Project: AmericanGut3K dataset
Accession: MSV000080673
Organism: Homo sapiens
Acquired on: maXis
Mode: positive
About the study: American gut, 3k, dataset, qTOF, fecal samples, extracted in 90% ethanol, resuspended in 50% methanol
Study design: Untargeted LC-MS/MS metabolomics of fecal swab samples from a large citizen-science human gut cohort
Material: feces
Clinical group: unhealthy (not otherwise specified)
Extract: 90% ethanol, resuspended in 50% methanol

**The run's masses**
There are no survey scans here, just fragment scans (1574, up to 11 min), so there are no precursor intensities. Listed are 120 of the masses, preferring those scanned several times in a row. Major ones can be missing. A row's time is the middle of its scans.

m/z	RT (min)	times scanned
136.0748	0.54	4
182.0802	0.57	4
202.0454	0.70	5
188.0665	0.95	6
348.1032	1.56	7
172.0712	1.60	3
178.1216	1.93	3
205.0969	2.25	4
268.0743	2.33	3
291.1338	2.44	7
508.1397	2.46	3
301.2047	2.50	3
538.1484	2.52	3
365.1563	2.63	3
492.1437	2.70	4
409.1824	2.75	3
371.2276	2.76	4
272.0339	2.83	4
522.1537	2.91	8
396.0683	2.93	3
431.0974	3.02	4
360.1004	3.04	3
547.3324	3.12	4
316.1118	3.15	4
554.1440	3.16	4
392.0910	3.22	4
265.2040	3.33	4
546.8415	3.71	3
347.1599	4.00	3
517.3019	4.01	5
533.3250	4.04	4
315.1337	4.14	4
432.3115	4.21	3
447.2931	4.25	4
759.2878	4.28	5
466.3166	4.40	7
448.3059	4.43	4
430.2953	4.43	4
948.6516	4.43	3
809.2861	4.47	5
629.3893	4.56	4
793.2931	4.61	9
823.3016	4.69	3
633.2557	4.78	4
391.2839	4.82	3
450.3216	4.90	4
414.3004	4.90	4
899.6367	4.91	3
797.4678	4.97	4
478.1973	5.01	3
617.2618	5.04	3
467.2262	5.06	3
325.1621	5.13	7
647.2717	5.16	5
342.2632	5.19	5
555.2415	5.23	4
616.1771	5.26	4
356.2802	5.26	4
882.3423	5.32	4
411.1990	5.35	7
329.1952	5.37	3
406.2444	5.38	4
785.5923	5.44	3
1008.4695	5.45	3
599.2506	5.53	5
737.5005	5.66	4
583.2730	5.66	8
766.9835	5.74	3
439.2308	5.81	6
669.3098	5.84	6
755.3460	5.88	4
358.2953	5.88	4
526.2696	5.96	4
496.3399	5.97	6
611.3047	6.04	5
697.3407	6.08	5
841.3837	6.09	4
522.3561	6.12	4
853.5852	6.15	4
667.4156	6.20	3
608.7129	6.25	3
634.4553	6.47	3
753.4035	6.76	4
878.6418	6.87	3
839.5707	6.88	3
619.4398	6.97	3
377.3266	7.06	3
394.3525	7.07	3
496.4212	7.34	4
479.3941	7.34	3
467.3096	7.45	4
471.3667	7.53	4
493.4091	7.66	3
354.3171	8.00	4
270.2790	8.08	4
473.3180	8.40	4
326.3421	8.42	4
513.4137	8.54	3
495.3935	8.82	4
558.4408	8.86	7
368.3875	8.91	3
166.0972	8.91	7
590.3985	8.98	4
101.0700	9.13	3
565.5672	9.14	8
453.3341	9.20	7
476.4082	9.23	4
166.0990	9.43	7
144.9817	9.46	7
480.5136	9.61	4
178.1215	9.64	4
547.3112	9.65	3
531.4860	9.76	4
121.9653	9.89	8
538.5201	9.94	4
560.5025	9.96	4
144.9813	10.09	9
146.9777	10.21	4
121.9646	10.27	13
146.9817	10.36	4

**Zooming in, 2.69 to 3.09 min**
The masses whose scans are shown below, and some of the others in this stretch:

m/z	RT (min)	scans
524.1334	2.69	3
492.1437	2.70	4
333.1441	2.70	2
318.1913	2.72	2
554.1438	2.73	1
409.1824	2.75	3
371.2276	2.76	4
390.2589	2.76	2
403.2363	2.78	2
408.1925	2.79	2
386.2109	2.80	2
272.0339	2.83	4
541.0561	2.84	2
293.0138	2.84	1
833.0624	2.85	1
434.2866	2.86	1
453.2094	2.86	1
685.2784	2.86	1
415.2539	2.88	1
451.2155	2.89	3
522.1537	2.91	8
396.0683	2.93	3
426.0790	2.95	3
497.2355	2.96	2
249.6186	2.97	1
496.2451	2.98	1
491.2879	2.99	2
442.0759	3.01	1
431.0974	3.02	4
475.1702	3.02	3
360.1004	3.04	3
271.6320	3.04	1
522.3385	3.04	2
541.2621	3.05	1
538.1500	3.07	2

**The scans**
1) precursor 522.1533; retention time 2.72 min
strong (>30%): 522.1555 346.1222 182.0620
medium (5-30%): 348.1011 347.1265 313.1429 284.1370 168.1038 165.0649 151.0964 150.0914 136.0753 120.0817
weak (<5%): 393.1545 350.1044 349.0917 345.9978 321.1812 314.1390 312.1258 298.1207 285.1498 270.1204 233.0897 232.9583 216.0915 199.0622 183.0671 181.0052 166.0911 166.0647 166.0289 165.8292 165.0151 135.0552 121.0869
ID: Ion C23H28N3O9S+, likely [M+H]+ of C23H27N3O9S; structure open. Confidence 0.74. Class: Organooxygen compounds.
Assigned peaks:
135.0552: C7H7N2O+
136.0753: C8H10NO+
150.0914: C9H12NO+
165.0649: C8H9N2O2+
348.1011: C16H18N3O4S+
349.0917: C17H17O8+
522.1555: precursor

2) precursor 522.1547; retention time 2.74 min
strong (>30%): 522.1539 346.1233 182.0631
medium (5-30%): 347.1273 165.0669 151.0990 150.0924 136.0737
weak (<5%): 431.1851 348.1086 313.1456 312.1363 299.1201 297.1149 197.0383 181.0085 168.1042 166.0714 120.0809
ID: Ion C23H28N3O9S+, likely [M+H]+ of C23H27N3O9S; structure open. Confidence 0.75. Class: Organooxygen compounds.
Assigned peaks:
120.0809: C8H10N+
151.0990: C9H13NO+•
182.0631: C9H12NOS+
346.1233: C13H20N3O8+
522.1539: precursor

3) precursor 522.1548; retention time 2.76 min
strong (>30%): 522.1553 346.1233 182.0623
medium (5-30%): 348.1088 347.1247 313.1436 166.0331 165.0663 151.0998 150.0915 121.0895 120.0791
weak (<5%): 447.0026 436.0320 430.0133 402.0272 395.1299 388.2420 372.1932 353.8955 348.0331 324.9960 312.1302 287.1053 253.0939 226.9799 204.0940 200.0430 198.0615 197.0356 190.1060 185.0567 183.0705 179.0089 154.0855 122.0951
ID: Ion C23H28N3O9S+, likely [M+H]+ of C23H27N3O9S; structure open. Confidence 0.74. Class: Organooxygen compounds.
Assigned peaks:
150.0915: C9H12NO+
151.0998: C9H13NO+•
165.0663: C8H9N2O2+
182.0623: C9H12NOS+
313.1436: C19H21O4+
346.1233: C13H20N3O8+

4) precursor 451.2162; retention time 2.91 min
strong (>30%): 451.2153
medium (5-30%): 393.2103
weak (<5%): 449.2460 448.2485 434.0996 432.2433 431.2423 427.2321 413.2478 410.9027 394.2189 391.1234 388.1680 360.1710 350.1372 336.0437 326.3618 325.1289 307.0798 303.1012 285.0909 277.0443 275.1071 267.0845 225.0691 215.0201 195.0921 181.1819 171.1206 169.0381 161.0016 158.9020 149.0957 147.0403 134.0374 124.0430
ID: Ion formula probably C25H31N4O2S+. Confidence 0.66.
Assigned peaks:
124.0430: C3H10NO2S+
134.0374: C3H8N3OS+
149.0957: C10H13O+
171.1206: C10H19S+
195.0921: C13H11N2+
275.1071: C19H15O2+
285.0909: C20H13O2+
360.1710: C22H22N3O2+ (C3H9NS lost)
393.2103: C23H29N4S+ (C2H2O2 lost)
394.2189: C23H30N4S+•
451.2153: precursor

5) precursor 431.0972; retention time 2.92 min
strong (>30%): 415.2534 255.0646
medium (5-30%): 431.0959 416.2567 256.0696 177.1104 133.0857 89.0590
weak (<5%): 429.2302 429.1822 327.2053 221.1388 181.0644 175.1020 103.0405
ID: Precursor loses C6H8O6 to 255.0646. Fragments with one fitting formula: 133.0857 C6H13O3+, 89.0590 C4H9O2+.

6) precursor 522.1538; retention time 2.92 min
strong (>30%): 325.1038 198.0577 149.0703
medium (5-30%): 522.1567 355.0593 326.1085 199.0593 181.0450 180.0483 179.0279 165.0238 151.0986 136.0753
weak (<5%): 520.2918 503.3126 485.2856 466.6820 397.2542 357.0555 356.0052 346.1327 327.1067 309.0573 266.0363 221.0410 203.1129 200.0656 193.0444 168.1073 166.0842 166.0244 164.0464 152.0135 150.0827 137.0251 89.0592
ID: Ion formula probably C23H28N3O9S+. Confidence 0.57.
Assigned peaks:
136.0753: C8H10NO+
149.0703: C8H9N2O+
151.0986: C9H13NO+•
179.0279: C8H7N2OS+
180.0483: C9H10NOS+
181.0450: C4H9N2O6+
198.0577: C9H12NO2S+
221.0410: C15H9S+
522.1567: precursor

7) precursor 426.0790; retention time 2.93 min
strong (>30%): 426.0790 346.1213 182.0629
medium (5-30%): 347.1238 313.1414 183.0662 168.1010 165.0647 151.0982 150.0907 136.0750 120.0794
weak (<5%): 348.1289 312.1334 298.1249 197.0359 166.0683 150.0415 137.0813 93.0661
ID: Ion C17H20N3O6S2+, likely [M+H]+ of C17H19N3O6S2; structure open. Confidence 0.73.
Assigned peaks:
136.0750: C8H10NO+
150.0907: C9H12NO+
151.0982: C9H13NO+•
165.0647: C8H9N2O2+
168.1010: C9H14NO2+
182.0629: C9H12NOS+
313.1414: C17H19N3O3+•
346.1213: C17H20N3O3S+ (SO3 lost)
426.0790: precursor

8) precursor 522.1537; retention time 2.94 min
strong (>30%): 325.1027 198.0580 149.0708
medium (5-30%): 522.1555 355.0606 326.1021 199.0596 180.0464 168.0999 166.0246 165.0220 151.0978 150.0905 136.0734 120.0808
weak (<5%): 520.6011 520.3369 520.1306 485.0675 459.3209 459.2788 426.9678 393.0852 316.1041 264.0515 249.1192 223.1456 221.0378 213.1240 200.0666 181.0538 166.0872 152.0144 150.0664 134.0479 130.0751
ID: Ion formula probably C23H28N3O9S+. Confidence 0.57.
Assigned peaks:
120.0808: C8H10N+
149.0708: C8H9N2O+
150.0664: C7H8N3O+
150.0905: C9H12NO+
165.0220: C5H9O4S+
166.0246: C6H4N3O3+
180.0464: C9H10NOS+
198.0580: C9H12NO2S+
200.0666: C7H10N3O4+
325.1027: C14H17N2O7+
326.1021: C18H16NO5+
355.0606: C17H13N3O4S+•
522.1555: precursor

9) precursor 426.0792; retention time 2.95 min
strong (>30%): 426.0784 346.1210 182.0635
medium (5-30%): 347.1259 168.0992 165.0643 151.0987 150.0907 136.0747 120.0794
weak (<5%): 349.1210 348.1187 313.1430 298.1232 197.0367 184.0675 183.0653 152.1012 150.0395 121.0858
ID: Ion C17H20N3O6S2+, likely [M+H]+ of C17H19N3O6S2; structure open. Confidence 0.74.
Assigned peaks:
121.0858: C5H13O3+
136.0747: C8H10NO+
150.0907: C9H12NO+
151.0987: C9H13NO+•
182.0635: C9H12NOS+
346.1210: C17H20N3O3S+ (SO3 lost)
426.0784: precursor

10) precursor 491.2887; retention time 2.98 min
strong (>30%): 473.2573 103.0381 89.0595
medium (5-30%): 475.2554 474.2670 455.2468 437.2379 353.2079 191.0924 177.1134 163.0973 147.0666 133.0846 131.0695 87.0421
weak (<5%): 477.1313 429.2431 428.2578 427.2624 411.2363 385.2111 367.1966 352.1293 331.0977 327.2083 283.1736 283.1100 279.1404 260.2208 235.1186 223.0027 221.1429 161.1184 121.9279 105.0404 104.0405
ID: Fragments with one fitting formula: 163.0973 C8H11N4+, 147.0666 C7H7N4+, 89.0595 C4H9O2+.

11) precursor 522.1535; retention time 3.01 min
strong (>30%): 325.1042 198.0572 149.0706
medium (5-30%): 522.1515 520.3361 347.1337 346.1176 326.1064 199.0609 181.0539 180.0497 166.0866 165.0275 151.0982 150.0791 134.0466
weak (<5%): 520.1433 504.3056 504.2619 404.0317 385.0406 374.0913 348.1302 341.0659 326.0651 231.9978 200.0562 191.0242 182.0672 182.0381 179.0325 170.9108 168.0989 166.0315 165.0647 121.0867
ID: Ion formula probably C23H28N3O9S+. Confidence 0.57.
Assigned peaks:
149.0706: C8H9N2O+
166.0866: C9H12NO2+
180.0497: C5H10NO6+
198.0572: C9H12NO2S+
325.1042: C17H15N3O4+•
346.1176: C20H16N3O3+
347.1337: C15H23O9+
522.1515: precursor

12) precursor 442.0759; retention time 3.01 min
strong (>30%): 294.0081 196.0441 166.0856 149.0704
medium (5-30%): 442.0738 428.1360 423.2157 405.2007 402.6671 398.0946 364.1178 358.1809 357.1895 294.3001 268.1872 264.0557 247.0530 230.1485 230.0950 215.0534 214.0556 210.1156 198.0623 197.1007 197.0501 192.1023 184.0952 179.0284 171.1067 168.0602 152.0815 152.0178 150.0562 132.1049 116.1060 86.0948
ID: Fragments with one fitting formula: 152.0815 C7H10N3O+.

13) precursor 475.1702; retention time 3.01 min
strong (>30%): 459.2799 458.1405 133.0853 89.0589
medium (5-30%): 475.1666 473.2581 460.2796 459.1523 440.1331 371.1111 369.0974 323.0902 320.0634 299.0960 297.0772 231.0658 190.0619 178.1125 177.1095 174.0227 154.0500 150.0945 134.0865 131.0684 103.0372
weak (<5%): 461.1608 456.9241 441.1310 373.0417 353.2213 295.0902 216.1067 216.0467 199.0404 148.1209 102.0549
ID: Precursor loses H2O + NH3 to 440.1331. Fragments with one fitting formula: 154.0500 C7H8NO3+, 133.0853 C6H13O3+.

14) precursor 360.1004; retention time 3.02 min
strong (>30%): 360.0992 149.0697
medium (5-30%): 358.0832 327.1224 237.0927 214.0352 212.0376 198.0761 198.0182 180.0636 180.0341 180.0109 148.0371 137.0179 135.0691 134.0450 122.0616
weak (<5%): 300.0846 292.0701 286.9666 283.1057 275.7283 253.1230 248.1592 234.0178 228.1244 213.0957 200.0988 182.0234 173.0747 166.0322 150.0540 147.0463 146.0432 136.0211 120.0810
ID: Likely Omeprazole sulfide 5-carboxylic acid, COc1ccc2nc(SCc3ncc(C(=O)O)c(OC)c3C)[nH]c2c1 or a close isomer (C17H17N3O4S, [M+H]+). Confidence 0.74.
Assigned peaks:
120.0810: C8H10N+
134.0450: C4H8NO4+
136.0211: C7H6NS+
147.0463: C6H11O2S+
149.0697: C8H9N2O+
150.0540: C8H8NO2+
166.0322: C8H8NOS+
173.0747: C7H13N2OS+
180.0109: C8H6NO2S+
180.0341: C8H8N2OS+•
198.0761: C9H12NO4+
212.0376: C9H10NO3S+
228.1244: C14H16N2O+•
237.0927: C11H15N3OS+•
292.0701: C16H10N3O3+
360.0992: precursor
Candidates for C17H17N3O4S [M+H]+, with the chance of each:
Omeprazole sulfide 5-carboxylic acid, COc1ccc2nc(SCc3ncc(C(=O)O)c(OC)c3C)[nH]c2c1: 45%
none of these: 55%

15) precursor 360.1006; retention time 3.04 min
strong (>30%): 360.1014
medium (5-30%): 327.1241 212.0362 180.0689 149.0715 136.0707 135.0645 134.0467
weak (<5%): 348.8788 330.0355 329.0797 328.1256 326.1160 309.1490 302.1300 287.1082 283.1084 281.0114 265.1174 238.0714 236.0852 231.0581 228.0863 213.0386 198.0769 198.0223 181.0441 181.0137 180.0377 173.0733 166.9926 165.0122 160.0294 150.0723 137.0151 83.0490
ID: Likely Omeprazole sulfide 5-carboxylic acid, COc1ccc2nc(SCc3ncc(C(=O)O)c(OC)c3C)[nH]c2c1 or a close isomer (C17H17N3O4S, [M+H]+). Confidence 0.76. Class: Benzimidazoles. This scan alone may not settle the call.
Assigned peaks:
83.0490: C5H7O+
134.0467: C7H6N2O+•
135.0645: C5H11O4+
136.0707: C3H10N3O3+
149.0715: C8H9N2O+
165.0122: C7H5N2OS+
173.0733: C7H13N2OS+
198.0223: C8H8NO3S+
231.0581: C12H11N2OS+
236.0852: C11H14N3OS+
360.1014: precursor
Candidates for C17H17N3O4S [M+H]+, with the chance of each:
Omeprazole sulfide 5-carboxylic acid, COc1ccc2nc(SCc3ncc(C(=O)O)c(OC)c3C)[nH]c2c1: 47%
COC(=O)c1c[nH]c(CSc2nc3ccc(OC)cc3[nH]2)c(C)c1=O (in silico): 8%
none of these: 45%

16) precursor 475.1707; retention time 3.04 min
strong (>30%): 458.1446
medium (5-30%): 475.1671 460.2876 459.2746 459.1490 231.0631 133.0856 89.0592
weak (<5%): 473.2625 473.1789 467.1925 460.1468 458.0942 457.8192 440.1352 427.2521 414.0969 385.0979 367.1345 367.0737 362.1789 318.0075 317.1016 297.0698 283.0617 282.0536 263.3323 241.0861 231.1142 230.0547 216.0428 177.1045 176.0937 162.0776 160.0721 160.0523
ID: Fragments with one fitting formula: 133.0856 C6H13O3+, 89.0592 C4H9O2+.

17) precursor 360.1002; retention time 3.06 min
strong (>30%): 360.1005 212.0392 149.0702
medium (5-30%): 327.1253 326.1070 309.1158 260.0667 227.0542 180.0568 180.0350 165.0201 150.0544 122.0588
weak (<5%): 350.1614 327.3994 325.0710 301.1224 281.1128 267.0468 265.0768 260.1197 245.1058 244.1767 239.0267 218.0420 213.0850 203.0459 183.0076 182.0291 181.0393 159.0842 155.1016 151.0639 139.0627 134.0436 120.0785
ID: Likely Omeprazole sulfide 5-carboxylic acid, COc1ccc2nc(SCc3ncc(C(=O)O)c(OC)c3C)[nH]c2c1 or a close isomer (C17H17N3O4S, [M+H]+). Confidence 0.76. Class: Benzimidazoles. This scan alone may not settle the call.
Assigned peaks:
122.0588: C7H8NO+
134.0436: C4H8NO4+
149.0702: C8H9N2O+
150.0544: C8H8NO2+
180.0350: C8H8N2OS+•
212.0392: C12H8N2S+•
239.0267: C13H7N2OS+
260.0667: C12H10N3O4+
267.0468: C16H11O2S+ (CH7N3O2 lost)
360.1005: precursor
Candidates for C17H17N3O4S [M+H]+, with the chance of each:
Omeprazole sulfide 5-carboxylic acid, COc1ccc2nc(SCc3ncc(C(=O)O)c(OC)c3C)[nH]c2c1: 47%
COC(=O)c1c[nH]c(CSc2nc3ccc(OC)cc3[nH]2)c(C)c1=O (in silico): 8%
none of these: 45%

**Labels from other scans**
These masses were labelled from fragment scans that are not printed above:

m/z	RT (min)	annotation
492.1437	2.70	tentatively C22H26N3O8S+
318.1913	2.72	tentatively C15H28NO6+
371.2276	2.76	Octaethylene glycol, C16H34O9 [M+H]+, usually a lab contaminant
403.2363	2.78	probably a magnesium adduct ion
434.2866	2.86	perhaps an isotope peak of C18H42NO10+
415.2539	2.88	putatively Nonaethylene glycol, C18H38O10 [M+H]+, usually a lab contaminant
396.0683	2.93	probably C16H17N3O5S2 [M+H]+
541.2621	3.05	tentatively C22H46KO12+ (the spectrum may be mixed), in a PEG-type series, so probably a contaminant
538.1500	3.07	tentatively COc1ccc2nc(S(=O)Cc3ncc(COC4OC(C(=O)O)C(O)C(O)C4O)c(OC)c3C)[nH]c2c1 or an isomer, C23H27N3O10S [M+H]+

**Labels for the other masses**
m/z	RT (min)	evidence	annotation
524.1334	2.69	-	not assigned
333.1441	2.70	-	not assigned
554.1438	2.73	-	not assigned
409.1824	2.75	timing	probably [M+K]+ of the molecule that gives 371.2276 (Octaethylene glycol), usually a lab contaminant
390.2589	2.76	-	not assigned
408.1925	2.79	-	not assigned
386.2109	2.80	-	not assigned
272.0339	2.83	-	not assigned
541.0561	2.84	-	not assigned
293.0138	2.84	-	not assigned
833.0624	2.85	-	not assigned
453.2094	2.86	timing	probably [M+K]+ of the molecule that gives 415.2539 (putatively Nonaethylene glycol), usually a lab contaminant
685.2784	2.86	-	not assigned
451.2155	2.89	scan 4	tentatively C25H31N4O2S+
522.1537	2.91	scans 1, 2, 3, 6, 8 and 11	probably C23H27N3O9S [M+H]+
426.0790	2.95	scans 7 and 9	probably C17H19N3O6S2 [M+H]+
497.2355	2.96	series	probably a PEG-type polymer or detergent, one of a series with steps of C2H4O
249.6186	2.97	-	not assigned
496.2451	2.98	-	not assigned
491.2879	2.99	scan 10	not assigned
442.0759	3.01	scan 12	not assigned
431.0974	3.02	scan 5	not assigned
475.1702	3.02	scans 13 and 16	not assigned
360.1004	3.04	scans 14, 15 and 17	likely Omeprazole sulfide 5-carboxylic acid or an isomer, C17H17N3O4S [M+H]+
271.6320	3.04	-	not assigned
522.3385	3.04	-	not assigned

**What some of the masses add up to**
- At 2.76 min, 2 masses probably come from one molecule, Octaethylene glycol (C16H34O9), usually a lab contaminant: 371.2276 [M+H]+ and 409.1824 [M+K]+.
- At 2.88 min, 2 masses probably come from one molecule, putatively Nonaethylene glycol (C18H38O10), usually a lab contaminant: 415.2539 [M+H]+ and 453.2094 [M+K]+.